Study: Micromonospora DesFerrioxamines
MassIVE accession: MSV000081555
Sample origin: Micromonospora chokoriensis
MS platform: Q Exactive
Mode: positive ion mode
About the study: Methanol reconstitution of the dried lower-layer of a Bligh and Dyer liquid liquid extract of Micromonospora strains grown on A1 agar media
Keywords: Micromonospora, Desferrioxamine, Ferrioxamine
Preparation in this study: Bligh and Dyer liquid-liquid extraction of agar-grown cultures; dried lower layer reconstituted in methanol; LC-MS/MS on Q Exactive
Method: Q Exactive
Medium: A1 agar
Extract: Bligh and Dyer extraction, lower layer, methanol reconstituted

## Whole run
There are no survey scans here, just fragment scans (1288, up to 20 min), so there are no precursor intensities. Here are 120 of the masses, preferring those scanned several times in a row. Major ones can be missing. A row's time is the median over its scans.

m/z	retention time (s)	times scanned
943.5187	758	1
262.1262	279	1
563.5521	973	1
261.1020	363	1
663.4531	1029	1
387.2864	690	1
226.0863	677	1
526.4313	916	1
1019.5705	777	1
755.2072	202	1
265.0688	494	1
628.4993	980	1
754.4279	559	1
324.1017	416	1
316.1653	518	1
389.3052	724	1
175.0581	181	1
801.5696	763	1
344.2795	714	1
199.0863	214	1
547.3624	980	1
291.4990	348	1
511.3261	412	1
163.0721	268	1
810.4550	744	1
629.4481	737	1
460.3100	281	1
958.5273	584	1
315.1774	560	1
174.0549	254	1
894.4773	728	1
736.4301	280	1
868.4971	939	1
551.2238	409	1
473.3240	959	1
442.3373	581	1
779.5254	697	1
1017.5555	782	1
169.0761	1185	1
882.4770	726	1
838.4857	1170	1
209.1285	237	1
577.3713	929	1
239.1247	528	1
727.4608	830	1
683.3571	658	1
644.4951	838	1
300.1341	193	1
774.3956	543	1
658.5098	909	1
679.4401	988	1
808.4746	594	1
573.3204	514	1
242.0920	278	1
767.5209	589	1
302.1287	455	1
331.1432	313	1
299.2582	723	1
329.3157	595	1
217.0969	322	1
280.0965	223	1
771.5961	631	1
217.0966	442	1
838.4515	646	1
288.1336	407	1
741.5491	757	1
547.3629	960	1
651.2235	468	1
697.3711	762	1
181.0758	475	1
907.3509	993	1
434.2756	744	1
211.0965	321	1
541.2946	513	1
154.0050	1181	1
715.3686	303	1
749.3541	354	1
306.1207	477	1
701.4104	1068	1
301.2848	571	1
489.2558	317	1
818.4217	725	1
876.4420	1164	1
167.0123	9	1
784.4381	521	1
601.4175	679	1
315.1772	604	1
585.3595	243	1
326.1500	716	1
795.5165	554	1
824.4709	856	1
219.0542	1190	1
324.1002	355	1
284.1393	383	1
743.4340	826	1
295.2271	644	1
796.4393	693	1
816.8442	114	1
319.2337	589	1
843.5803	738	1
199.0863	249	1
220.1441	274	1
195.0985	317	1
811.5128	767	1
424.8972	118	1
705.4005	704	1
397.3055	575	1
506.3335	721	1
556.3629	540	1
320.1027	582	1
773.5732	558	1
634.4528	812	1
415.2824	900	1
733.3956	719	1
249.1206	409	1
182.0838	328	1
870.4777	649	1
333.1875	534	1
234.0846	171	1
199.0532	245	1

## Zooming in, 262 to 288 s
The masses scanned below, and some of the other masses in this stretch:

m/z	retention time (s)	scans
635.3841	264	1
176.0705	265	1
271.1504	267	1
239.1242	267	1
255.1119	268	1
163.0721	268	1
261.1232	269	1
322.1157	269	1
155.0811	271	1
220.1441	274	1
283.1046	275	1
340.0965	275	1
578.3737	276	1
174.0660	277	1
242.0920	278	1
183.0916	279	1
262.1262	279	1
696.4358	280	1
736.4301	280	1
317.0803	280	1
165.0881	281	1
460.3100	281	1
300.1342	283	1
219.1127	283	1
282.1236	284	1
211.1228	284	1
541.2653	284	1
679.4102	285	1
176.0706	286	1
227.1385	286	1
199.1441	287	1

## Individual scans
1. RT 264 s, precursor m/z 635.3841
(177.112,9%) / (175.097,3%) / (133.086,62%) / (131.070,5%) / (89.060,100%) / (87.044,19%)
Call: Likely HO-PEG14-OH, OCCOCCOCCOCCOCCOCCOCCOCCOCCOCCOCCOCCOCCOCCO (C28H58O15, [M+H]+).
Possible structures for C28H58O15 [M+H]+ (probability): 83% HO-PEG14-OH, OCCOCCOCCOCCOCCOCCOCCOCCOCCOCCOCCOCCOCCOCCO; 17% not listed
Peak formulas, by exact mass: 87.044: C4H7O2+; 89.060: C4H9O2+ (piece *CCOCCO); 131.070: C6H11O3+; 133.086: C6H13O3+ (piece *CCOCCOCCO); 177.112: C8H17O4+ (piece *CCOCCOCCOCCO)

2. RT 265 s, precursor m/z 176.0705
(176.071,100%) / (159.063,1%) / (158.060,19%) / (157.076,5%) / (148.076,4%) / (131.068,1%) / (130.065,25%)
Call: C10H10NO2+; most likely C10H9NO2 as [M+H]+. No structure assigned.
Peak formulas, by exact mass: 130.065: C9H8N+ loss of CH2O2; 148.076: C9H10NO+ loss of CO; 158.060: C10H8NO+ loss of H2O; 176.071: precursor

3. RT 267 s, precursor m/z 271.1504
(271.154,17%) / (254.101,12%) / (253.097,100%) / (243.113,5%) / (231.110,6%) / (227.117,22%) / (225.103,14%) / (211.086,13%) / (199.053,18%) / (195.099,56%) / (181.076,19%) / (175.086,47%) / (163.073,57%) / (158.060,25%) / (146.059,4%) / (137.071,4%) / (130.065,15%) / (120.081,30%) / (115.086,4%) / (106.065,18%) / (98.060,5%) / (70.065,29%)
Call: By mass alone: 70.065 C4H8N+. Possible markers: 70.065 (proline immonium).

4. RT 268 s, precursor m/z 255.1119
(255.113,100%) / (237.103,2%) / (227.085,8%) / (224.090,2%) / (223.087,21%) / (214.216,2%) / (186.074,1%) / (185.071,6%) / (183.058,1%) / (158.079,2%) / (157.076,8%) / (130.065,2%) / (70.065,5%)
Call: Ion formula probably C15H15N2O2+.
Peak formulas, by exact mass: 70.065: C4H8N+ loss of C11H7NO2; 130.065: C9H8N+ loss of C6H7NO2; 157.076: C10H9N2+ loss of C5H6O2; 185.071: C11H9N2O+ loss of C4H6O; 223.087: C14H11N2O+ loss of CH4O; 237.103: C15H13N2O+ loss of H2O; 255.113: precursor

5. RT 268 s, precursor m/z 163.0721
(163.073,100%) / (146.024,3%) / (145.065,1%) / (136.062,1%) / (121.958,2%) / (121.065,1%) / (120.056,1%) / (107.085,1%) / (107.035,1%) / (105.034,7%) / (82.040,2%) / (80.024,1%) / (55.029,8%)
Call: By mass alone: 120.056 C6H6N3+, 107.085 C8H11+, 107.035 C4H3N4+, 82.040 C3H4N3+, 80.024 C3H2N3+, 55.029 C2H3N2+.

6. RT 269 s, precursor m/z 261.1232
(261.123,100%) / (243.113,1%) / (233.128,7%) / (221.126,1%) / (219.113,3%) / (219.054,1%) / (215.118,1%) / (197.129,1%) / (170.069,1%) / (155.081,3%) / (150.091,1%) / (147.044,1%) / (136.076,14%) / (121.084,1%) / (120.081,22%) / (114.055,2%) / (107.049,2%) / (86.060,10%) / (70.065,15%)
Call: Composition C14H17N2O3+; not identified further.
Peak formulas, by exact mass: 70.065: C4H8N+ loss of C10H9NO3; 86.060: C4H8NO+ loss of C10H9NO2; 107.049: C7H7O+ loss of C7H10N2O2; 114.055: C5H8NO2+ loss of C9H9NO; 120.081: C8H10N+ loss of C6H7NO3; 136.076: C8H10NO+ loss of C6H7NO2; 147.044: C9H7O2+ loss of C5H10N2O; 150.091: C9H12NO+ loss of C5H5NO2; 155.081: C7H11N2O2+ loss of C7H6O; 219.113: C12H15N2O2+ loss of C2H2O; 233.128: C13H17N2O2+ loss of CO; 261.123: precursor

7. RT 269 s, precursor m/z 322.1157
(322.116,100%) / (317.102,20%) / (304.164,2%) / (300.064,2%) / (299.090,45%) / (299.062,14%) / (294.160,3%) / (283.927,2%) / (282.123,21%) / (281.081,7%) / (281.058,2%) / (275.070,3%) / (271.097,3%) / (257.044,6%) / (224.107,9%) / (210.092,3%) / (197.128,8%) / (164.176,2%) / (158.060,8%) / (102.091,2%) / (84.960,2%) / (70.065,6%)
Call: Ion formula probably C16H17N3NaO3+. This ion alone may not settle the call.

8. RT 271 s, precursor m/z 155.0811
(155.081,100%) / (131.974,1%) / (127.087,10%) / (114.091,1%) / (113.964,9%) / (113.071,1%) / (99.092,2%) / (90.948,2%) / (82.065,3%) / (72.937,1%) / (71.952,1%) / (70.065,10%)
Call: [M+H]+ of C7H10N2O2; probably Cyclo-prolylglycine, O=C1NCC(=O)N2CCCC12 or a near isomer.
Peak formulas, by exact mass: 70.065: C4H8N+ loss of C3H3NO2; 82.065: C5H8N+ loss of C2H3NO2; 99.092: C5H11N2+ loss of C2O2; 113.071: C5H9N2O+ loss of C2H2O; 127.087: C6H11N2O+ loss of CO; 155.081: precursor

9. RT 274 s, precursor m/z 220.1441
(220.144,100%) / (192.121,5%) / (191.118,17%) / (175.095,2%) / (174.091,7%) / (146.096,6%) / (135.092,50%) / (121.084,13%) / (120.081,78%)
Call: C12H18N3O+; most likely C12H17N3O as [M+H]+. No structure assigned.
Peak formulas, by exact mass: 120.081: C8H10N+ loss of C4H8N2O; 135.092: C8H11N2+ loss of C4H7NO; 146.096: C10H12N+ loss of C2H6N2O; 174.091: C11H12NO+ loss of CH6N2; 191.118: C11H15N2O+ loss of CH3N; 220.144: precursor

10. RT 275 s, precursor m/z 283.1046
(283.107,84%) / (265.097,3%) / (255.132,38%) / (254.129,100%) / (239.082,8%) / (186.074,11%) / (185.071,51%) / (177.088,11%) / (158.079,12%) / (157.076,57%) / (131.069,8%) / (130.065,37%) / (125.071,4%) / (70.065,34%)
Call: By mass alone: 157.076 C10H9N2+, 130.065 C9H8N+, 70.065 C4H8N+. Possible markers: 130.065 (indole methylene), 70.065 (proline immonium).

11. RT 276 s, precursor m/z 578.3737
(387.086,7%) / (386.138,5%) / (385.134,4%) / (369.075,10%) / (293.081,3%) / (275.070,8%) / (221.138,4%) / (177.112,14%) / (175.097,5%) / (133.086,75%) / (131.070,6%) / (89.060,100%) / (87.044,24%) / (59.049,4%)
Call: C25H56NO13+; most likely C25H52O13 as [M+NH4]+. No structure assigned. Class: Organooxygen compounds.
Peak formulas, by exact mass: 87.044: C4H7O2+; 89.060: C4H9O2+; 131.070: C6H11O3+; 133.086: C6H13O3+; 175.097: C8H15O4+; 177.112: C8H17O4+

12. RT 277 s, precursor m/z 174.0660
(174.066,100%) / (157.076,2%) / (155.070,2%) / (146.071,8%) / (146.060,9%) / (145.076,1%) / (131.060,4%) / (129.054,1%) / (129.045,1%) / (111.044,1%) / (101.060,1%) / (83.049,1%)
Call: C9H8N3O+; most likely C9H7N3O as [M+H]+. No structure assigned.

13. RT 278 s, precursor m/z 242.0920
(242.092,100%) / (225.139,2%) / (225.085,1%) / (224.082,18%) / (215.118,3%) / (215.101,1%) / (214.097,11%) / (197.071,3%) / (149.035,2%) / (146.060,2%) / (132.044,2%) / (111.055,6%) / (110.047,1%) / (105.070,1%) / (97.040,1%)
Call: Ion formula probably C13H12N3O2+.
Peak formulas, by exact mass: 97.040: C4H5N2O+ loss of C9H7NO; 105.070: C8H9+ loss of C5H3N3O2; 111.055: C5H7N2O+ loss of C8H5NO; 132.044: C8H6NO+ loss of C5H6N2O; 146.060: C9H8NO+ loss of C4H4N2O; 149.035: C7H5N2O2+ loss of C6H7N; 197.071: C12H9N2O+ loss of CH3NO; 214.097: C12H12N3O+ loss of CO; 224.082: C13H10N3O+ loss of H2O; 242.092: precursor

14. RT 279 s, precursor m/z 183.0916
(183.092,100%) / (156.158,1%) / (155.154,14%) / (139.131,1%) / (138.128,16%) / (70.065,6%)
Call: No confident match or formula.

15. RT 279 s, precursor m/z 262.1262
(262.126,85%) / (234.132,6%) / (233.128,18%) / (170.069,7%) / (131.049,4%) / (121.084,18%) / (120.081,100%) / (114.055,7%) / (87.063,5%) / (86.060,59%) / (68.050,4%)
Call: Tentatively cyclo(tyrosyl-prolyl), O=C1NC(Cc2ccc(O)cc2)C(=O)N2CCCC12 or a related isomer (C14H16N2O3, [M+H]+). What was isolated is the M+1 isotope of that ion.

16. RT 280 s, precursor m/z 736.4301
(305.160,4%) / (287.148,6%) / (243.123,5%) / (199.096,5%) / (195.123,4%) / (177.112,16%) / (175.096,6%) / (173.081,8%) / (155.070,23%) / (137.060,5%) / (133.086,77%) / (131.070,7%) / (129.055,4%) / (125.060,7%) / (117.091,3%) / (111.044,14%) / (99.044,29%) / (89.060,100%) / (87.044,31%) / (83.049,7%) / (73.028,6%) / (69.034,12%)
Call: C32H66NO17+; most likely C32H62O17 as [M+NH4]+. No structure assigned.
Possible structures for C32H62O17 [M+NH4]+ (probability): 12% OCCOCCOCCOCCOCCOCCOCCOC1COC2C(OCCOCCOCCOCCOCCOCCO)COC12 (in silico); 88% not listed
Peak formulas, by exact mass: 69.034: C4H5O+; 73.028: C3H5O2+; 83.049: C5H7O+; 87.044: C4H7O2+; 89.060: C4H9O2+; 99.044: C5H7O2+; 111.044: C6H7O2+; 125.060: C7H9O2+; 129.055: C6H9O3+; 131.070: C6H11O3+; 133.086: C6H13O3+; 137.060: C8H9O2+; 155.070: C8H11O3+; 173.081: C8H13O4+; 175.096: C8H15O4+; 177.112: C8H17O4+; 199.096: C10H15O4+; 243.123: C12H19O5+; 287.148: C14H23O6+

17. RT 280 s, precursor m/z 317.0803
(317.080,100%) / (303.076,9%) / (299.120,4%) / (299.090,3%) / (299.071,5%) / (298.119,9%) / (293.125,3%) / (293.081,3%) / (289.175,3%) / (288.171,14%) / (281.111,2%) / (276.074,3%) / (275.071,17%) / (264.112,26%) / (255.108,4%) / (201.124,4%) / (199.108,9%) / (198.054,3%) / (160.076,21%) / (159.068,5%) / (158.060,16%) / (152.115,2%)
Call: Unassigned.

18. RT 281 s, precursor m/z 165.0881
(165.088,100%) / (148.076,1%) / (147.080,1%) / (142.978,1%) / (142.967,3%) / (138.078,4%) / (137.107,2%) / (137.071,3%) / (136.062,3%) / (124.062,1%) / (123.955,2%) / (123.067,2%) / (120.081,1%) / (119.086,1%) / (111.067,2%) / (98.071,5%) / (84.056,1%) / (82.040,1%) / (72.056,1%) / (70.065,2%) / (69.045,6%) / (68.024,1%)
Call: C6H9N6+; most likely C6H8N6 as [M+H]+. No structure assigned.
Peak formulas, by exact mass: 69.045: C3H5N2+ loss of C3H4N4; 82.040: C3H4N3+ loss of C3H5N3; 84.056: C3H6N3+ loss of C3H3N3; 98.071: C4H8N3+ loss of C2HN3; 111.067: C4H7N4+ loss of C2H2N2; 123.067: C5H7N4+ loss of CH2N2; 136.062: C5H6N5+ loss of CH3N; 138.078: C5H8N5+ loss of HCN; 165.088: precursor

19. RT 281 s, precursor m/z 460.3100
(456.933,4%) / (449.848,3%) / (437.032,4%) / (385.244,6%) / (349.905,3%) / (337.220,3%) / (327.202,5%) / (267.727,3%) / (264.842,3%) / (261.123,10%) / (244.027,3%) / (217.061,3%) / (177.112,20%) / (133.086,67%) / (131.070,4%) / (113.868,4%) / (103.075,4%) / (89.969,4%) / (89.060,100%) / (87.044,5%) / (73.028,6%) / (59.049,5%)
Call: C20H46NO10+; most likely C20H42O10 as [M+NH4]+. No structure assigned. Class: Organooxygen compounds.
Possible structures for C20H42O10 [M+NH4]+ (probability): 48% OCCOCCOCCOCCOCCCCOCCOCCOCCOCCO; 8% PEG-10EO, CCOCCOCCOCCOCCOCCOCCOCCOCCOCCO; 44% not listed
Peak formulas, by exact mass: 59.049: C3H7O+; 73.028: C3H5O2+; 87.044: C4H7O2+; 89.060: C4H9O2+; 133.086: C6H13O3+; 177.112: C8H17O4+; 327.202: C14H31O8+ loss of C6H15NO2; 385.244: C17H37O9+ loss of C3H9NO

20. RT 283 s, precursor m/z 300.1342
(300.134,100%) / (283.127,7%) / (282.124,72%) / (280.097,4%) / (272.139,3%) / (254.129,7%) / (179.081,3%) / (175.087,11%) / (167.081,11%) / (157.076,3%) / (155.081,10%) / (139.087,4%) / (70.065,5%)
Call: C16H18N3O3+; most likely C16H17N3O3 as [M+H]+. No structure assigned.
Possible structures for C16H17N3O3 [M+H]+ (probability): 45% O=C1C2CC3(O)c4ccccc4NC3N2C(=O)C2CCCN12; 3% O=C1NC(CC23OC2Nc2ccccc23)C(=O)N2CCCC12 (in silico); 52% not listed
Peak formulas, by exact mass: 70.065: C4H8N+; 139.087: C7H11N2O+ loss of C9H7NO2; 155.081: C7H11N2O2+ loss of C9H7NO; 157.076: C10H9N2+ loss of C6H9NO3; 167.081: C8H11N2O2+ loss of C8H7NO; 175.087: C10H11N2O+ loss of C6H7NO2; 254.129: C15H16N3O+ loss of CH2O2; 282.124: C16H16N3O2+ loss of H2O; 300.134: precursor

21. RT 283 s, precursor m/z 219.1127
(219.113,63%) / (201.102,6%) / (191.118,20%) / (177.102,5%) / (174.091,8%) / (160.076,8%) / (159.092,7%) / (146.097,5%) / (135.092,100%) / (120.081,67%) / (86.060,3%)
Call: C12H15N2O2+; most likely C12H14N2O2 as [M+H]+. No structure assigned.
Possible structures for C12H14N2O2 [M+H]+ (probability): 16% Cyclo(L-Phe-Ala), CC1NC(=O)C(Cc2ccccc2)NC1=O; 84% not listed
Peak formulas, by exact mass: 120.081: C8H10N+ loss of C4H5NO2; 135.092: C8H11N2+ loss of C4H4O2; 146.097: C10H12N+ loss of C2H3NO2; 159.092: C10H11N2+ loss of C2H4O2; 160.076: C10H10NO+ loss of C2H5NO; 174.091: C11H12NO+ loss of CH3NO; 177.102: C10H13N2O+ loss of C2H2O; 191.118: C11H15N2O+ loss of CO; 201.102: C12H13N2O+ loss of H2O; 219.113: precursor

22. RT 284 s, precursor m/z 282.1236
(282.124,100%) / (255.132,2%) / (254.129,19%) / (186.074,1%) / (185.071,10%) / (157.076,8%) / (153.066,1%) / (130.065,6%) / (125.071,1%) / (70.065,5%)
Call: Appears at about the same time as scan 20, and together they fit one molecule, C16H17N3O3, as [M+H]+ there and [M+H-H2O]+ here. So this ion is probably C16H16N3O2+.
Peak formulas, by exact mass: 70.065: C4H8N+; 125.071: C6H9N2O+ loss of C10H7NO; 130.065: C9H8N+ loss of C7H8N2O2; 157.076: C10H9N2+ loss of C6H7NO2; 185.071: C11H9N2O+ loss of C5H7NO; 254.129: C15H16N3O+ loss of CO; 282.124: precursor

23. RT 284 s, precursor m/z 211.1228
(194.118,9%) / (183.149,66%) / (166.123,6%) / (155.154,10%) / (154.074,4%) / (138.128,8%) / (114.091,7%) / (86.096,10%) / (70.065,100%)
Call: Ion formula probably C14H15N2+.
Peak formulas, by exact mass: 70.065: C4H8N+ loss of C10H7N

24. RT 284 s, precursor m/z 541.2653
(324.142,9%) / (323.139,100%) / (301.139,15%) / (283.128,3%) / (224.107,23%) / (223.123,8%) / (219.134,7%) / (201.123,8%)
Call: Candidate ion formulas, none certain: C28H37N4O7+, score 0.10.

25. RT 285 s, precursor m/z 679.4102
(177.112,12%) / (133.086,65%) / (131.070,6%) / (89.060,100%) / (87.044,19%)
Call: Likely HO-PEG15-OH, OCCOCCOCCOCCOCCOCCOCCOCCOCCOCCOCCOCCOCCOCCOCCO (C30H62O16, [M+H]+). Class: Organooxygen compounds.
Possible structures for C30H62O16 [M+H]+ (probability): 86% HO-PEG15-OH, OCCOCCOCCOCCOCCOCCOCCOCCOCCOCCOCCOCCOCCOCCOCCO; 14% not listed
Peak formulas, by exact mass: 87.044: C4H7O2+; 89.060: C4H9O2+ (piece *CCOCCO); 131.070: C6H11O3+; 133.086: C6H13O3+ (piece *CCOCCOCCO); 177.112: C8H17O4+ (piece *CCOCCOCCOCCO)

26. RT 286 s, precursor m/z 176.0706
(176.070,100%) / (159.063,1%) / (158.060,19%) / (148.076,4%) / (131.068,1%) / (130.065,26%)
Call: C10H10NO2+; most likely C10H9NO2 as [M+H]+. No structure assigned.
Peak formulas, by exact mass: 130.065: C9H8N+ loss of CH2O2; 148.076: C9H10NO+ loss of CO; 158.060: C10H8NO+ loss of H2O; 176.070: precursor

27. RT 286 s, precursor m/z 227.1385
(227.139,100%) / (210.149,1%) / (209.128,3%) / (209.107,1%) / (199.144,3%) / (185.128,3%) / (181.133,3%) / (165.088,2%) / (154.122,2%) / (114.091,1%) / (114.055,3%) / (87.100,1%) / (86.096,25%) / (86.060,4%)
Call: C11H19N2O3+; most likely C11H18N2O3 as [M+H]+. No structure assigned.
Possible structures for C11H18N2O3 [M+H]+ (probability): 27% CC(C)CC1NC(=O)C2C(O)CCN2C1=O; 12% cyclo(L-Leu-L-4-Hyp), CC(C)CC1NC(=O)C2CC(O)CN2C1=O; 9% cyclo(2-Hydroxy-Pro-Leu), CC(C)CC1NC(=O)C2(O)CCCN2C1=O; 6% CCC(C)C1NC(=O)C2C(O)CCN2C1=O; 6% CC(C)CC1N=C(O)C2CCC(O)N2C1=O; 40% not listed
Peak formulas, by exact mass: 86.060: C4H8NO+ loss of C7H11NO2; 86.096: C5H12N+ loss of C6H7NO3; 114.055: C5H8NO2+ loss of C6H11NO; 114.091: C6H12NO+ loss of C5H7NO2; 154.122: C9H16NO+ loss of C2H3NO2; 181.133: C10H17N2O+ loss of CH2O2; 185.128: C9H17N2O2+ loss of C2H2O; 199.144: C10H19N2O2+ loss of CO; 209.128: C11H17N2O2+ loss of H2O; 227.139: precursor

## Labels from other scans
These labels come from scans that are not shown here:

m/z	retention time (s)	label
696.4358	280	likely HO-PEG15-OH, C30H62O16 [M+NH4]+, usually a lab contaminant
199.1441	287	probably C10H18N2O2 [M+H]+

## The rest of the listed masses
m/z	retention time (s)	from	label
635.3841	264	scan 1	likely HO-PEG14-OH, C28H58O15 [M+H]+, usually a lab contaminant
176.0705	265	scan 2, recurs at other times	probably C10H9NO2 [M+H]+ (perhaps background, or a peak's tail)
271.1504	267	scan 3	unlabelled
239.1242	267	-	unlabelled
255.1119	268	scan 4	tentatively C15H15N2O2+
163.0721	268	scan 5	unlabelled
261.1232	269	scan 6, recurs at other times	C14H17N2O3+ (perhaps background, or a peak's tail)
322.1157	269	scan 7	tentatively C16H17N3NaO3+
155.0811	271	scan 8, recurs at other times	likely Cyclo-prolylglycine or an isomer, C7H10N2O2 [M+H]+ (perhaps background, or a peak's tail)
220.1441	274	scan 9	probably C12H17N3O [M+H]+
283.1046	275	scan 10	unlabelled
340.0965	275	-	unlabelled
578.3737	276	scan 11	probably C25H52O13 [M+NH4]+, in a PEG-type series, so probably a contaminant
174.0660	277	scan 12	probably C9H7N3O [M+H]+
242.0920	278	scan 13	tentatively C13H12N3O2+
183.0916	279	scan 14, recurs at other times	unlabelled (perhaps background, or a peak's tail)
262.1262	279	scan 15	perhaps an isotope peak of C14H17N2O3+
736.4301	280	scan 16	probably C32H62O17 [M+NH4]+, in a PEG-type series, so probably a contaminant
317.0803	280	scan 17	unlabelled
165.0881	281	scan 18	probably C6H8N6 [M+H]+
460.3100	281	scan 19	probably C20H42O10 [M+NH4]+
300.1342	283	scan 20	probably C16H17N3O3 [M+H]+
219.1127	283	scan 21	probably C12H14N2O2 [M+H]+
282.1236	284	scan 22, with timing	probably [M+H-H2O]+ of the molecule that gives 300.1342 (C16H17N3O3)
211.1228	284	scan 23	tentatively C14H15N2+
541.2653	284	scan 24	unlabelled
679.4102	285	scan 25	likely HO-PEG15-OH, C30H62O16 [M+H]+, usually a lab contaminant
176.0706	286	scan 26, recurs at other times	probably C10H9NO2 [M+H]+ (perhaps background, or a peak's tail)
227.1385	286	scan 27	probably C11H18N2O3 [M+H]+

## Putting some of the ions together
- At 283 s, 2 masses probably come from one molecule, C16H17N3O3: 300.1342 [M+H]+ and 282.1236 [M+H-H2O]+.